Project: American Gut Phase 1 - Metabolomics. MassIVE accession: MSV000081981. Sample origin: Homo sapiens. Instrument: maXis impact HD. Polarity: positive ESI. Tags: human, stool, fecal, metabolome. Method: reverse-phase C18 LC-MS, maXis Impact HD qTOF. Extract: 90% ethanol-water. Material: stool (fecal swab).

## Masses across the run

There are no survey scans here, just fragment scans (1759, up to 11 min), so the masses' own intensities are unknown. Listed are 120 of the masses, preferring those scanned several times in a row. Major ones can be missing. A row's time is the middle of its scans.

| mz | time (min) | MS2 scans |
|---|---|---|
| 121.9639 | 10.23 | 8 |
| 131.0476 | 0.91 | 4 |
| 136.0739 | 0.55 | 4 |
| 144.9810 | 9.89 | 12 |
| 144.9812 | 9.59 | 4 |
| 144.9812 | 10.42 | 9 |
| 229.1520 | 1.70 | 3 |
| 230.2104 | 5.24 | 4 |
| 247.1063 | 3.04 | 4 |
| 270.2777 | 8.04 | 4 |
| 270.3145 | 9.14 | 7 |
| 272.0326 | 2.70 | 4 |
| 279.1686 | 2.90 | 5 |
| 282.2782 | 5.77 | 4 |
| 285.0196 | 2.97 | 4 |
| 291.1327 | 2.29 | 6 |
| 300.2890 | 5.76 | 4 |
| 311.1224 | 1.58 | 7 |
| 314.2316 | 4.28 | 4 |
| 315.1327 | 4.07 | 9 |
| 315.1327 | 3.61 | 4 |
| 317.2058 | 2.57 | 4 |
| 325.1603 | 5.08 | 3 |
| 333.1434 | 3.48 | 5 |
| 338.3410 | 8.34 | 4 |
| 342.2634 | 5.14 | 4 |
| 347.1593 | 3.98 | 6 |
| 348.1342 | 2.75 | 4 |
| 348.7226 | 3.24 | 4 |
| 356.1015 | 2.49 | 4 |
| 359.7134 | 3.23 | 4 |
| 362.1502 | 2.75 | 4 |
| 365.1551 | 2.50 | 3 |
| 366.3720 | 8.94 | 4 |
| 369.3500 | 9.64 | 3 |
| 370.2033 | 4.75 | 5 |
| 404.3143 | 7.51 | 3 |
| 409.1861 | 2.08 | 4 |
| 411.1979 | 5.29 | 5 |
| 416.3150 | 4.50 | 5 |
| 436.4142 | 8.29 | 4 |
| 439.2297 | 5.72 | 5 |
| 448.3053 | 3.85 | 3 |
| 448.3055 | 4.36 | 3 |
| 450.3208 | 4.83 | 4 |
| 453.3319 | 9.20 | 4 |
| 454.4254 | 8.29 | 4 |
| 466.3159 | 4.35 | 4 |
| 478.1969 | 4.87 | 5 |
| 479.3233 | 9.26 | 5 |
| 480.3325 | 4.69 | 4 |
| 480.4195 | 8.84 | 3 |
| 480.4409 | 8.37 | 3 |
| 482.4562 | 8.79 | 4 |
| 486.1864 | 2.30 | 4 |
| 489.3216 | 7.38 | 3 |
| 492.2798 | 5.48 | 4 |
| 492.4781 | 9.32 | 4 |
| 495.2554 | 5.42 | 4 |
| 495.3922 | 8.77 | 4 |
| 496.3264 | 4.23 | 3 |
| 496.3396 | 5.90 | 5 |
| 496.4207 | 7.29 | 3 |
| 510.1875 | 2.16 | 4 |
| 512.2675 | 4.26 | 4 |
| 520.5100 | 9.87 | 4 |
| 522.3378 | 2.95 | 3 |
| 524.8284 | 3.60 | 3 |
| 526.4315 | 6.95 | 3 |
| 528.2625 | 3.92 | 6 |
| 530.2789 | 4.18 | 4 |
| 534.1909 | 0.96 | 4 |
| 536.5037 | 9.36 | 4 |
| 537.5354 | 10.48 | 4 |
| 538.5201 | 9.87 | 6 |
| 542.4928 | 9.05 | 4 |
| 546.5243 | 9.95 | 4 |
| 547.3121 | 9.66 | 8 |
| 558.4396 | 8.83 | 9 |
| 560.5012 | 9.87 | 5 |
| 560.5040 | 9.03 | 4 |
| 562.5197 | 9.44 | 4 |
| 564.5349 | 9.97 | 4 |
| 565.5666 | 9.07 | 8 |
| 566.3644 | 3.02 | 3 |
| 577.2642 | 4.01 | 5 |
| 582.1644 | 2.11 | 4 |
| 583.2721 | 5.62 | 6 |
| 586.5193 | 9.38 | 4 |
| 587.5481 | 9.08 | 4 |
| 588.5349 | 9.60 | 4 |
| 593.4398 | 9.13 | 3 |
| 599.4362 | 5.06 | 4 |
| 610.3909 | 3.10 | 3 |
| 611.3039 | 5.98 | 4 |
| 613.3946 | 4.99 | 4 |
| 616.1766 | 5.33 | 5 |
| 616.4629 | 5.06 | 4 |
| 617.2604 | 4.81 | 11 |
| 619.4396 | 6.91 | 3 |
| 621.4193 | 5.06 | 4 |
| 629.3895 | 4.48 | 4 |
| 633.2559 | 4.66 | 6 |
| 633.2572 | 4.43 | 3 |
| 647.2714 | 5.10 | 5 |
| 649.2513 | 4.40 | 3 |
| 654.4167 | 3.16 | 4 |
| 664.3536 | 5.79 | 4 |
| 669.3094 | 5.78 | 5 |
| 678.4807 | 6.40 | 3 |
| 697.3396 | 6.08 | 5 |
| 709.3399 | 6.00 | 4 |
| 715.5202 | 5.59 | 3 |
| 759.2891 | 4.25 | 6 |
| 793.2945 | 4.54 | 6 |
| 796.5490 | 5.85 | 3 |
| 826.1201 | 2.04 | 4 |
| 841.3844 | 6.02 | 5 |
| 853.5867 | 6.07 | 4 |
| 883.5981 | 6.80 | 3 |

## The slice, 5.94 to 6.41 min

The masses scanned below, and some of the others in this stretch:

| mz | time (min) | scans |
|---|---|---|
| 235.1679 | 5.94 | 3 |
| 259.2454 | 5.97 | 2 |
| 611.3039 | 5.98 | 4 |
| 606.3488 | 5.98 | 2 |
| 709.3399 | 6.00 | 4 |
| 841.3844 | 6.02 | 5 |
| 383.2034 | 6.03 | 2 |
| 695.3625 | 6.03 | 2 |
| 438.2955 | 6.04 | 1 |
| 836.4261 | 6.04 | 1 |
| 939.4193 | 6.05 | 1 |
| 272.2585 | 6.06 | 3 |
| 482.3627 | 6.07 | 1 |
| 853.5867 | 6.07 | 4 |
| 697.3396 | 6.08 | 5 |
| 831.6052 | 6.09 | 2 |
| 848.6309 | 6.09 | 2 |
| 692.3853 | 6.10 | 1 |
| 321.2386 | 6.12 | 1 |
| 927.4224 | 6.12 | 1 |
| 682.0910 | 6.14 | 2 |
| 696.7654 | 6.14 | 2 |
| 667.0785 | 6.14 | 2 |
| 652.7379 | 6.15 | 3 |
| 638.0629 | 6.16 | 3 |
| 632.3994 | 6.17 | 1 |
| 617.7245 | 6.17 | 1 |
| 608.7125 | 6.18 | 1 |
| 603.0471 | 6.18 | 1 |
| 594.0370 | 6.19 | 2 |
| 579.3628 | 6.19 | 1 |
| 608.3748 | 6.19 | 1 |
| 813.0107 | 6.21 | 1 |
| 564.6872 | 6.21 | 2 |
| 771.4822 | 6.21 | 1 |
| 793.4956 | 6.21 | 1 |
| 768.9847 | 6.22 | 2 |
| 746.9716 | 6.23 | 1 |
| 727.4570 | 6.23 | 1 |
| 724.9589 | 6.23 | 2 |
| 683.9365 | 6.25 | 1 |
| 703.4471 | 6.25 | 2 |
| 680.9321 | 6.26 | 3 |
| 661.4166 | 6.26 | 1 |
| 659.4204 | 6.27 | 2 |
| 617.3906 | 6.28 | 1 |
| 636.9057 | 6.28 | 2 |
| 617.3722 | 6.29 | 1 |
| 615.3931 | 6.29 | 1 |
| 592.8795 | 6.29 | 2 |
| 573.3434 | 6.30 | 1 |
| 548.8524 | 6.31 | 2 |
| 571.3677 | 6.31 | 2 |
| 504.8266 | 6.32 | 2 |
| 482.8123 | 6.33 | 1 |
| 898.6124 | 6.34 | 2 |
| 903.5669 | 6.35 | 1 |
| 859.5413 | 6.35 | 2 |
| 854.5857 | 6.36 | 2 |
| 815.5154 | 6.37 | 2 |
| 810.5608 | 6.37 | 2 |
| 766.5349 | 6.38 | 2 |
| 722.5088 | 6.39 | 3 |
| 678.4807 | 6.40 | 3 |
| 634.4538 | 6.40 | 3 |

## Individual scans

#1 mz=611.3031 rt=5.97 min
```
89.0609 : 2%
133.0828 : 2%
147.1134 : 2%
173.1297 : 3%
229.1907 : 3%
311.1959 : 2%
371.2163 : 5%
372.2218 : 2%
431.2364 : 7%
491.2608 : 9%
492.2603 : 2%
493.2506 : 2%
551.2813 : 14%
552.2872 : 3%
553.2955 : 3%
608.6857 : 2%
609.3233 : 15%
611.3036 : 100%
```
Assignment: Tentative composition C29H48NaO12+. A better scan would help confirm this.
Fragment ions: 611.3036: C29H48NaO12+ (precursor); 431.2364: C23H36NaO6+; 371.2163: C21H32NaO4+

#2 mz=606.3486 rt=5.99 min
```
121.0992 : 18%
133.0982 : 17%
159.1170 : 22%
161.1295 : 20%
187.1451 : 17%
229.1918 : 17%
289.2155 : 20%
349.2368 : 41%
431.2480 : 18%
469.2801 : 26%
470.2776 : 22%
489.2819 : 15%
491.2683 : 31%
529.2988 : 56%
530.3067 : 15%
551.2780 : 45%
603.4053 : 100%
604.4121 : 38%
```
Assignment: Tentative composition C29H52NO12+. A better scan would help confirm this.
Fragment ions: 529.2988: C27H45O10+ loss of C2H7NO2; 489.2819: C28H41O7+; 431.2480: C18H39O11+; 349.2368: C21H33O4+; 289.2155: C19H29O2+; 229.1918: C17H25+; 159.1170: C12H15+; 121.0992: C9H13+

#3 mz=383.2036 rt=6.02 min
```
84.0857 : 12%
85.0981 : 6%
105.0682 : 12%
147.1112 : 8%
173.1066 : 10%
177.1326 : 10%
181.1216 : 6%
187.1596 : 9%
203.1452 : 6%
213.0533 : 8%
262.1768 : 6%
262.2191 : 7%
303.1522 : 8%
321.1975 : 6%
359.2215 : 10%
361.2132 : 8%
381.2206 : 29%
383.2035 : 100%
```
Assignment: Small ions: 147.1112 C6H15N2O2+. No confident formula. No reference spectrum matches.

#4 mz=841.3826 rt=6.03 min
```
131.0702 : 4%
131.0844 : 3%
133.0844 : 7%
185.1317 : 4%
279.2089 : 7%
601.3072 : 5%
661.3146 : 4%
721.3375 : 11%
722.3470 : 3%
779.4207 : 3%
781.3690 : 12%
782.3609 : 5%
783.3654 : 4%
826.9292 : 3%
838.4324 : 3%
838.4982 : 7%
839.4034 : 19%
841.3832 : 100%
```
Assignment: Tentative composition C39H62NaO18+. This ion alone may not settle the call.
Fragment ions: 841.3832: C39H62NaO18+ (precursor); 661.3146: C33H50NaO12+; 601.3072: C26H49O15+; 185.1317: C14H17+; 133.0844: C6H13O3+; 131.0844: C10H11+; 131.0702: C6H11O3+

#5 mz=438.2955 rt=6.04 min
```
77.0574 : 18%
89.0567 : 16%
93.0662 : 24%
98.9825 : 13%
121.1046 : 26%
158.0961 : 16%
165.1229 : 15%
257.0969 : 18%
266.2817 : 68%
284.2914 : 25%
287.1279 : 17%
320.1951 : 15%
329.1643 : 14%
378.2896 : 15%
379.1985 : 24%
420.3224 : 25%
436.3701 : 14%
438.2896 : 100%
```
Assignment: The ion is C21H45NO6P+. A better scan would help confirm this.

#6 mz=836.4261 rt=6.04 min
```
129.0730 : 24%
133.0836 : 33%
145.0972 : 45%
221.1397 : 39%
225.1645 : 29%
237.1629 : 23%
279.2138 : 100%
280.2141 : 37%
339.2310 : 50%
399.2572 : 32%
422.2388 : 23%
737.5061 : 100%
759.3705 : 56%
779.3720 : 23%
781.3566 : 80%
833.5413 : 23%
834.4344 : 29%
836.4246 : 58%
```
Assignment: Tentative composition C39H66NO18+. A better scan would help confirm this.
Fragment ions: 836.4246: C39H66NO18+ (precursor); 779.3720: C36H59O18+ loss of C3H7N; 759.3705: C37H59O16+ loss of C2H7NO2; 422.2388: C19H36NO9+; 399.2572: C18H39O9+; 339.2310: C23H31O2+; 279.2138: C14H31O5+; 237.1629: C18H21+; 225.1645: C17H21+

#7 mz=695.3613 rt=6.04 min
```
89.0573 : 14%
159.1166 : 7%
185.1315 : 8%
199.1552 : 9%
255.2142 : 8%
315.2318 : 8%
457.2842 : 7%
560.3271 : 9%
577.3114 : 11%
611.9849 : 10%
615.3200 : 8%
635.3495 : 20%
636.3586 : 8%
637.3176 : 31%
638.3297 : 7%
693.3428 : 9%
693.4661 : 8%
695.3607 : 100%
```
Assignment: Tentative composition C36H55O13+. A better scan would help confirm this.

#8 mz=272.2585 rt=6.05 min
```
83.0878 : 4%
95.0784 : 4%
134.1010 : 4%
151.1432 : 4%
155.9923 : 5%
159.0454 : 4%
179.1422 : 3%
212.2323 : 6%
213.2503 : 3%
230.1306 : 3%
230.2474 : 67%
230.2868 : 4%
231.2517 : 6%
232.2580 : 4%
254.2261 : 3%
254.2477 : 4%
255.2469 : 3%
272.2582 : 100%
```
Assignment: Ion C16H34NO2+, likely [M+H]+ of C16H33NO2; structure open. A better scan would help confirm this.
Fragment ions: 272.2582: C16H34NO2+ (precursor); 254.2477: C16H32NO+ loss of H2O; 230.2474: C14H32NO+ loss of C2H2O

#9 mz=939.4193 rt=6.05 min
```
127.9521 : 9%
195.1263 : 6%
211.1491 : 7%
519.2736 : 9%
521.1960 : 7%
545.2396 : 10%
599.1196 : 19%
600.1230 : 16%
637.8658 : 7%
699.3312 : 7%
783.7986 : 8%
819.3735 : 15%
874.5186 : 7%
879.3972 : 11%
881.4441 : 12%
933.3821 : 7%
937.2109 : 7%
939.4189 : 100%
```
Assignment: Tentative composition C44H68NaO20+.
Possible structures for C44H68O20 [M+Na]+ (probability): COC1C(O)C(OC2CCC3(C)C(CCC4C3CCC3(C)C(C5=CC(=O)OC5)C(OC(C)=O)CC43O)C2)OC(C)C1OC1OC(CO)C(OC2OC(CO)C(O)C(O)C2O)C(O)C1O 0.10; COC1C(O)C(OC2CCC3(C)C(CCC4C3CCC3(C)C(C5=CC(=O)OC5)C(OC(C)=O)CC43O)C2)OC(C)C1OC1OC(COC2OC(CO)C(O)C(O)C2O)C(O)C(O)C1O 0.07; none of these 0.83

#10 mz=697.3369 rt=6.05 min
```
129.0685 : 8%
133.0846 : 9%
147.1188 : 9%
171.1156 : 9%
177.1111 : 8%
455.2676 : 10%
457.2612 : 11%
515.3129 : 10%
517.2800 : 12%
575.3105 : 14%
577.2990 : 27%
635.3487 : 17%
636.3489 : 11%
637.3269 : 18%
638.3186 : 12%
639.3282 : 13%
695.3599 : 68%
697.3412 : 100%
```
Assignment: Tentative composition C33H54NaO14+. A better scan would help confirm this.
Fragment ions: 697.3412: C33H54NaO14+ (precursor); 575.3105: C30H48NaO9+; 517.2800: C22H45O13+; 457.2612: C20H41O11+; 177.1111: C8H17O4+; 171.1156: C13H15+; 133.0846: C6H13O3+; 129.0685: C10H9+

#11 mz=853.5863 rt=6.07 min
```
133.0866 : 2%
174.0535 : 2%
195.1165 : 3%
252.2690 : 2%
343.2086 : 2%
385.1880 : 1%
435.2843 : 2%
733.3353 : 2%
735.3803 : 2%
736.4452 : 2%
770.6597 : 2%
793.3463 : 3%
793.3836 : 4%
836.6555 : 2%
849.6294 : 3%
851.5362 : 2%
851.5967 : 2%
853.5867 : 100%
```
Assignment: Tentative composition C42H86NaO15+. This ion alone may not settle the call.

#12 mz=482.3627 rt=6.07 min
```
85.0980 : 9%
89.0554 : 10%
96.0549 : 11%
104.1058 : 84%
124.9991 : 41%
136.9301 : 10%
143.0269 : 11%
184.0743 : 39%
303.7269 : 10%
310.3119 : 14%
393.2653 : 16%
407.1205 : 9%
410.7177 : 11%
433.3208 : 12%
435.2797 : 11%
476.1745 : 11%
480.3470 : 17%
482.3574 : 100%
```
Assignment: The ion is C24H53NO6P+. A better scan would help confirm this.

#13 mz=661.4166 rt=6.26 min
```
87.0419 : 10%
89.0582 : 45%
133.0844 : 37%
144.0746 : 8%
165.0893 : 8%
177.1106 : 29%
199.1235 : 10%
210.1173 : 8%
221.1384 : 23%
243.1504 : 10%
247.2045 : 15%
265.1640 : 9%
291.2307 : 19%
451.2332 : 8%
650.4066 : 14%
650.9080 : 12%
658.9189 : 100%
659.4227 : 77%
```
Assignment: Small ions: 144.0746 C5H10N3O2+, 89.0582 C4H9O2+. No confident formula. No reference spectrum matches.

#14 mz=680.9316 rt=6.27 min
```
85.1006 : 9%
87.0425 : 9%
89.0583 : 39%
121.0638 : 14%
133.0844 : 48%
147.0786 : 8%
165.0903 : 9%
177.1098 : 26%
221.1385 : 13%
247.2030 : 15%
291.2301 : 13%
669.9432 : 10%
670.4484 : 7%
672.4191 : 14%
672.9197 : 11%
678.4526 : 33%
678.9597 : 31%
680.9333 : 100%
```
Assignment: Small ions: 89.0583 C4H9O2+, 87.0425 C4H7O2+, 85.1006 C6H13+. No confident formula. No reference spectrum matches.

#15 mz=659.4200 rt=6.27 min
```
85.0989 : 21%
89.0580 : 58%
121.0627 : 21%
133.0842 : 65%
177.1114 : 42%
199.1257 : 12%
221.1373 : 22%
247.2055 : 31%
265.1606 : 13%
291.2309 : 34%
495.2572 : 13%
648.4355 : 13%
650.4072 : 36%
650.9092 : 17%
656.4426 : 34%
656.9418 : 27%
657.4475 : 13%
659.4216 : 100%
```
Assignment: Small ions: 89.0580 C4H9O2+. No confident formula. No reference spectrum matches.

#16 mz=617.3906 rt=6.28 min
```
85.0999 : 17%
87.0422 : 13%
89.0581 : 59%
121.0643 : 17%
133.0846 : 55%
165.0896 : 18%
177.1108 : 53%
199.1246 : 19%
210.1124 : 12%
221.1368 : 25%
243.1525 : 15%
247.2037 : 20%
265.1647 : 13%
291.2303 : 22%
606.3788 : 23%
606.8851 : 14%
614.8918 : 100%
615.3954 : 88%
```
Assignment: Small ions: 89.0581 C4H9O2+, 87.0422 C4H7O2+, 85.0999 C6H13+. No confident formula. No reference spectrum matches.

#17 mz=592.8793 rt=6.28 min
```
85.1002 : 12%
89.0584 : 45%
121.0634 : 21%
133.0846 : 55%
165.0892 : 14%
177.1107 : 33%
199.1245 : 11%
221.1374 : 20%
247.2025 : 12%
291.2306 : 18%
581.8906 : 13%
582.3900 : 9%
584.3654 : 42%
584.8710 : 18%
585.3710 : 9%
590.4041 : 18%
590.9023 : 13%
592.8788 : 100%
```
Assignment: Small ions: 89.0584 C4H9O2+, 85.1002 C6H13+. No confident formula. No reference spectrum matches.

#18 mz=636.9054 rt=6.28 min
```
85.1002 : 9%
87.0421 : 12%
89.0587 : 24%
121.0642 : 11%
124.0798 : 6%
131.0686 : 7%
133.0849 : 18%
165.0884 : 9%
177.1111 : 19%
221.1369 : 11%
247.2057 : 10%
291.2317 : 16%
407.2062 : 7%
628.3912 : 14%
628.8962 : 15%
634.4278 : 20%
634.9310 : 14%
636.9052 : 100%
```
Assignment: Small ions: 89.0587 C4H9O2+, 87.0421 C4H7O2+, 85.1002 C6H13+. No confident formula. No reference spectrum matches.

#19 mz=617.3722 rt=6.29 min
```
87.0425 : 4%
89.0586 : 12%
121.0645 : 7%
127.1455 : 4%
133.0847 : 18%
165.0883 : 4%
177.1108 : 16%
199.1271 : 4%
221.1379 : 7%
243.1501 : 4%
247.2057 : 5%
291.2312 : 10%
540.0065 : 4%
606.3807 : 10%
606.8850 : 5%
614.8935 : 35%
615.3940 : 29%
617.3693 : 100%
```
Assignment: Small ions: 89.0586 C4H9O2+, 87.0425 C4H7O2+. No confident formula. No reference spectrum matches.

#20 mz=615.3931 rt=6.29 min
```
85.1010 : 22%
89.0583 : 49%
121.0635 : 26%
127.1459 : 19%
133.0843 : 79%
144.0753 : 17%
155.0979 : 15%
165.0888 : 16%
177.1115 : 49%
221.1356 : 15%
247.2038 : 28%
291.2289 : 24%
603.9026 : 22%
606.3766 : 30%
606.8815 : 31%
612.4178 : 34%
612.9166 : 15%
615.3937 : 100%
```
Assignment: Tentative composition C29H59O13+. A better scan would help confirm this.

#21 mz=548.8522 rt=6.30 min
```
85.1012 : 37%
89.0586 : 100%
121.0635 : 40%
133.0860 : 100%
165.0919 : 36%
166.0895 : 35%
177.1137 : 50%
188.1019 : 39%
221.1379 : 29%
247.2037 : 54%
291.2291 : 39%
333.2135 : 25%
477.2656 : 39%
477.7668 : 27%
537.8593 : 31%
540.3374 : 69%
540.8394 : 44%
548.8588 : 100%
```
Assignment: Small ions: 89.0586 C4H9O2+, 85.1012 C6H13+. No confident formula. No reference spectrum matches.

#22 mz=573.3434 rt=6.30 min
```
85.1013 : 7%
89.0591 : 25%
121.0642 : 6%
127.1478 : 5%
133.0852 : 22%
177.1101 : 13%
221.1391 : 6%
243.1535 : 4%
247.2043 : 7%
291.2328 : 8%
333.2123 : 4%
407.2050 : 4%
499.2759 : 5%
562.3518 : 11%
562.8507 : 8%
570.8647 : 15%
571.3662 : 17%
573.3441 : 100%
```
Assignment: Small ions: 127.1478 C9H19+, 89.0591 C4H9O2+, 85.1013 C6H13+. No confident formula. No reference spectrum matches.

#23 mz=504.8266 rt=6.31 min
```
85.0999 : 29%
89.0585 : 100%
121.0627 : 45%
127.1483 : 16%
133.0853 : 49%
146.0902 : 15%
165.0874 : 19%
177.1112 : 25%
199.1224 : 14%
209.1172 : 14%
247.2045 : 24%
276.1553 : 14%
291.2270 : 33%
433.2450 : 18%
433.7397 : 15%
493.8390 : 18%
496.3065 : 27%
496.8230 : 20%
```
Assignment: Small ions: 146.0902 C5H12N3O2+, 127.1483 C9H19+, 89.0585 C4H9O2+, 85.0999 C6H13+. No confident formula. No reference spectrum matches.

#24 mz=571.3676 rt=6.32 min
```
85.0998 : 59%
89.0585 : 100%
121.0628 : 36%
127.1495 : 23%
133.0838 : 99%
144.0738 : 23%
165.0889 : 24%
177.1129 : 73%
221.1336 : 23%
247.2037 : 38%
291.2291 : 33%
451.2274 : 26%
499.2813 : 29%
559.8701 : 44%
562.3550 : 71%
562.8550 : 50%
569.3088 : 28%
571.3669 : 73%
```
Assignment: The ion is C27H55O12+. A better scan would help confirm this.
Fragment ions: 571.3669: C27H55O12+ (precursor); 291.2291: C19H31O2+; 247.2037: C17H27O+; 177.1129: C8H17O4+; 165.0889: C10H13O2+; 133.0838: C6H13O3+; 121.0628: C8H9O+; 89.0585: C4H9O2+; 85.0998: C6H13+

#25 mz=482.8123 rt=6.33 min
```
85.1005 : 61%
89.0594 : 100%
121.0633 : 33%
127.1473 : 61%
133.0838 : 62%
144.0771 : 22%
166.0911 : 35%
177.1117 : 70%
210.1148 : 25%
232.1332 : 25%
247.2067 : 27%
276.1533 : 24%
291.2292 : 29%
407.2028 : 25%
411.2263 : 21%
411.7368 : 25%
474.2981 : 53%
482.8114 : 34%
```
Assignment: Small ions: 127.1473 C9H19+, 89.0594 C4H9O2+, 85.1005 C6H13+. No confident formula. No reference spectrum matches.

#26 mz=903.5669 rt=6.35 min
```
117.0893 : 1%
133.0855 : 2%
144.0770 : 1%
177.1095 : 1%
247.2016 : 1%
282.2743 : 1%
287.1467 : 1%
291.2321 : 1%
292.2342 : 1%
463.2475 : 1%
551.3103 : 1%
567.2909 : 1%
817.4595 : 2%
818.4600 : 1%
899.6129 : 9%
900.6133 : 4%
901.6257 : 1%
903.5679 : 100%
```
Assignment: Tentative composition C45H84NaO16+. This ion alone may not settle the call.

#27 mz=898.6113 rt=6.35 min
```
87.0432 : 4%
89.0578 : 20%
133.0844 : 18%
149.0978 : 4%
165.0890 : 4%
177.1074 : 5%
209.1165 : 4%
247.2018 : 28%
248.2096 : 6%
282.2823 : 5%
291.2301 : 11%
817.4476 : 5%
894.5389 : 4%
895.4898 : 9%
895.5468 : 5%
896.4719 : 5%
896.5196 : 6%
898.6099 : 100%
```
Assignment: Tentative composition C45H88NO16+.

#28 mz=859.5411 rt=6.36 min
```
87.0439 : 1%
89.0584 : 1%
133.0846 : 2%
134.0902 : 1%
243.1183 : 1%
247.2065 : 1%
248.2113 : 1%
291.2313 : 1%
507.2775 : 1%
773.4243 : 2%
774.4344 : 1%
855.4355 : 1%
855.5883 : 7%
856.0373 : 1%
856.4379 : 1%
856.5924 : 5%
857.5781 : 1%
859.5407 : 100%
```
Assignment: Tentative composition C43H80NaO15+.

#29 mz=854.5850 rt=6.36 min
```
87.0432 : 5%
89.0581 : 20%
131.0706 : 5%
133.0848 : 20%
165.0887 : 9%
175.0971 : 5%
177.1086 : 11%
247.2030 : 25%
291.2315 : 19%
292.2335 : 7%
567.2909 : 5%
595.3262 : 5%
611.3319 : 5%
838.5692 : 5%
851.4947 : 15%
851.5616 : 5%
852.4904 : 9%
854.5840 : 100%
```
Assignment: Likely CCCCCCCCCc1ccc(OCCOCCOCCOCCOCCOCCOCCOCCOCCOCCOCCOCCOCCOCCO)cc1 (C43H80O15, [M+NH4]+).
Possible structures for C43H80O15 [M+NH4]+ (probability): CCCCCCCCCc1ccc(OCCOCCOCCOCCOCCOCCOCCOCCOCCOCCOCCOCCOCCOCCO)cc1 0.71; none of these 0.29
Fragment ions: 854.5840: C43H84NO15+ (precursor); 595.3262: C28H51O13+; 291.2315: C19H31O2+ (piece *CCOCCOc1ccc(CCCCCCCCC)cc1); 247.2030: C17H27O+ (piece *CCOc1ccc(CCCCCCCCC)cc1); 175.0971: C8H15O4+; 165.0887: C10H13O2+; 133.0848: C6H13O3+ (piece *CCOCCOCCO); 131.0706: C6H11O3+; 89.0581: C4H9O2+ (piece *CCOCCO); 87.0432: C4H7O2+

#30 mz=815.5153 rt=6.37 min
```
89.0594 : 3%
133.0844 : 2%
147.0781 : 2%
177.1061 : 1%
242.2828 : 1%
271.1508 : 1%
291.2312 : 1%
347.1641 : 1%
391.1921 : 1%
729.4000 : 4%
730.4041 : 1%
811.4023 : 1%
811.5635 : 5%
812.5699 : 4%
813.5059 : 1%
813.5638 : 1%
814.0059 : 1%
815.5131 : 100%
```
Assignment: Tentative composition C41H76NaO14+. This ion alone may not settle the call.

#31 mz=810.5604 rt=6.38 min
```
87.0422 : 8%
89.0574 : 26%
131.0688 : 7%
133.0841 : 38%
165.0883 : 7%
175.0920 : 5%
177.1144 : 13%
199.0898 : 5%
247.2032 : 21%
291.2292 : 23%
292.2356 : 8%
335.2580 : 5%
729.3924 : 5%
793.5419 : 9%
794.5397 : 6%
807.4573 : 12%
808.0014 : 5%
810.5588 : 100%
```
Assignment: Tentative composition C41H80NO14+. A better scan would help confirm this.
Fragment ions: 810.5588: C41H80NO14+ (precursor); 335.2580: C21H35O3+; 291.2292: C19H31O2+; 247.2032: C17H27O+; 133.0841: C6H13O3+; 131.0688: C6H11O3+; 87.0422: C4H7O2+

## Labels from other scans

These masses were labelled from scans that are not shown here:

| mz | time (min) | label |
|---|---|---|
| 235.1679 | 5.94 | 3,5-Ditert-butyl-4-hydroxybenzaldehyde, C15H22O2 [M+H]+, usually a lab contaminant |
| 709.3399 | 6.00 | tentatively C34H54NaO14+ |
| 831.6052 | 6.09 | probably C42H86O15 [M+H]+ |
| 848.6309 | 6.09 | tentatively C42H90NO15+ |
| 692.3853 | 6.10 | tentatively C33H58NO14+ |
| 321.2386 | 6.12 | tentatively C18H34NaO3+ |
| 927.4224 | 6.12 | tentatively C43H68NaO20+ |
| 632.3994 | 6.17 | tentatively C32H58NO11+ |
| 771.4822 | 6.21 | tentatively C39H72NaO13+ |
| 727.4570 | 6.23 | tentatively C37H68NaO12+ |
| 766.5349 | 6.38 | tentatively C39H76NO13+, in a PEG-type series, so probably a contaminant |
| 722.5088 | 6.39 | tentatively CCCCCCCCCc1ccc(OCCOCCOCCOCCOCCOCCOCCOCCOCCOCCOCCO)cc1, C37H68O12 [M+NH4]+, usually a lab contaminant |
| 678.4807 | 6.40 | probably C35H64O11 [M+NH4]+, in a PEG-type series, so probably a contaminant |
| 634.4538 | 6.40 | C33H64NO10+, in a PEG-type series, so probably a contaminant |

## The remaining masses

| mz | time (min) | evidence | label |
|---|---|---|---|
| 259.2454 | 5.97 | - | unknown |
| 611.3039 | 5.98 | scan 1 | tentatively C29H48NaO12+ |
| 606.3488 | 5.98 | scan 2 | tentatively C29H52NO12+ |
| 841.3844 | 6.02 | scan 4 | tentatively C39H62NaO18+ |
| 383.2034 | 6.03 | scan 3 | unknown |
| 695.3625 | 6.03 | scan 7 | tentatively C36H55O13+ |
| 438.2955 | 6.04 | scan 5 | probably C21H45NO6P+ |
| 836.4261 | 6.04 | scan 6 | tentatively C39H66NO18+ |
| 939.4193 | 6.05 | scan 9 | tentatively C44H68NaO20+ |
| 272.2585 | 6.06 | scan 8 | probably C16H33NO2 [M+H]+ |
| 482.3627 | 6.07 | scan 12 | probably C24H53NO6P+ |
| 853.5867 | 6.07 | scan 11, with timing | probably [M+Na]+ of the molecule that gives 831.6052 (C42H86O15) |
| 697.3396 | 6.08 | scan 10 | tentatively C33H54NaO14+ |
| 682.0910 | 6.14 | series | probably a PEG-type polymer or detergent, one of a series 44.026 Da apart in neutral mass |
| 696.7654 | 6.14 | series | probably a PEG-type polymer or detergent, one of a series 44.026 Da apart in neutral mass |
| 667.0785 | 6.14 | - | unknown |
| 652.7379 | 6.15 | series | probably a PEG-type polymer or detergent, one of a series 44.026 Da apart in neutral mass |
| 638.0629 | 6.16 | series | probably a PEG-type polymer or detergent, one of a series 44.026 Da apart in neutral mass |
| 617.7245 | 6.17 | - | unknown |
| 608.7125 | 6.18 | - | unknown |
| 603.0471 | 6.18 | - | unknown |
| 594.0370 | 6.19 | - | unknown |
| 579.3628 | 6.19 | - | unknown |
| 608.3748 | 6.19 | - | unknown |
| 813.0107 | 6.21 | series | probably a PEG-type polymer or detergent, one of a series 44.026 Da apart in neutral mass |
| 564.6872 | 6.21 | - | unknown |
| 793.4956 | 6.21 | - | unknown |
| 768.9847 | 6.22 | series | probably a PEG-type polymer or detergent, one of a series 44.026 Da apart in neutral mass |
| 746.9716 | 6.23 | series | probably a PEG-type polymer or detergent, one of a series 44.026 Da apart in neutral mass |
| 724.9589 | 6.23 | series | probably a PEG-type polymer or detergent, one of a series 44.026 Da apart in neutral mass |
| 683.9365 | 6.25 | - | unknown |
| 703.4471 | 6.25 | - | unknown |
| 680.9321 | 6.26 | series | probably a PEG-type polymer or detergent, one of a series 44.026 Da apart in neutral mass |
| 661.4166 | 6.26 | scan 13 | unknown |
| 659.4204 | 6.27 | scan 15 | unknown |
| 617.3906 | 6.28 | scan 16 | unknown |
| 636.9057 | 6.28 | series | probably a PEG-type polymer or detergent, one of a series 44.026 Da apart in neutral mass |
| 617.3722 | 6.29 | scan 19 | unknown |
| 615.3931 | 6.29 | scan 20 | tentatively C29H59O13+ |
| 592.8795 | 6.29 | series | probably a PEG-type polymer or detergent, one of a series 44.026 Da apart in neutral mass |
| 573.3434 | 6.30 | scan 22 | unknown |
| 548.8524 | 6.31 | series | probably a PEG-type polymer or detergent, one of a series 44.026 Da apart in neutral mass |
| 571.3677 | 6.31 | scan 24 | probably C27H55O12+ |
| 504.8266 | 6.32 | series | probably a PEG-type polymer or detergent, one of a series 44.026 Da apart in neutral mass |
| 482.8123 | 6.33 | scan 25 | unknown |
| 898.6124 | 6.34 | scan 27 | tentatively C45H88NO16+, in a PEG-type series, so probably a contaminant |
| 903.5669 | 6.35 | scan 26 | tentatively C45H84NaO16+ |
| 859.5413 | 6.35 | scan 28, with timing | probably [M+Na]+ of the molecule that gives 854.5857 (C43H80O15), usually a lab contaminant |
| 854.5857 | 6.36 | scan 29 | likely CCCCCCCCCc1ccc(OCCOCCOCCOCCOCCOCCOCCOCCOCCOCCOCCOCCOCCOCCO)cc1, C43H80O15 [M+NH4]+, usually a lab contaminant |
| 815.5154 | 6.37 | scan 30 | tentatively C41H76NaO14+ |
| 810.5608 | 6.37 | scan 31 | tentatively C41H80NO14+, in a PEG-type series, so probably a contaminant |

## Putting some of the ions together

- At 6.09 min, 2 masses probably come from one molecule, C42H86O15: 831.6052 [M+H]+ and 853.5867 [M+Na]+.
- At 6.36 min, 2 masses probably come from one molecule, likely CCCCCCCCCc1ccc(OCCOCCOCCOCCOCCOCCOCCOCCOCCOCCOCCOCCOCCOCCO)cc1 (C43H80O15), usually a lab contaminant: 854.5857 [M+NH4]+ and 859.5413 [M+Na]+.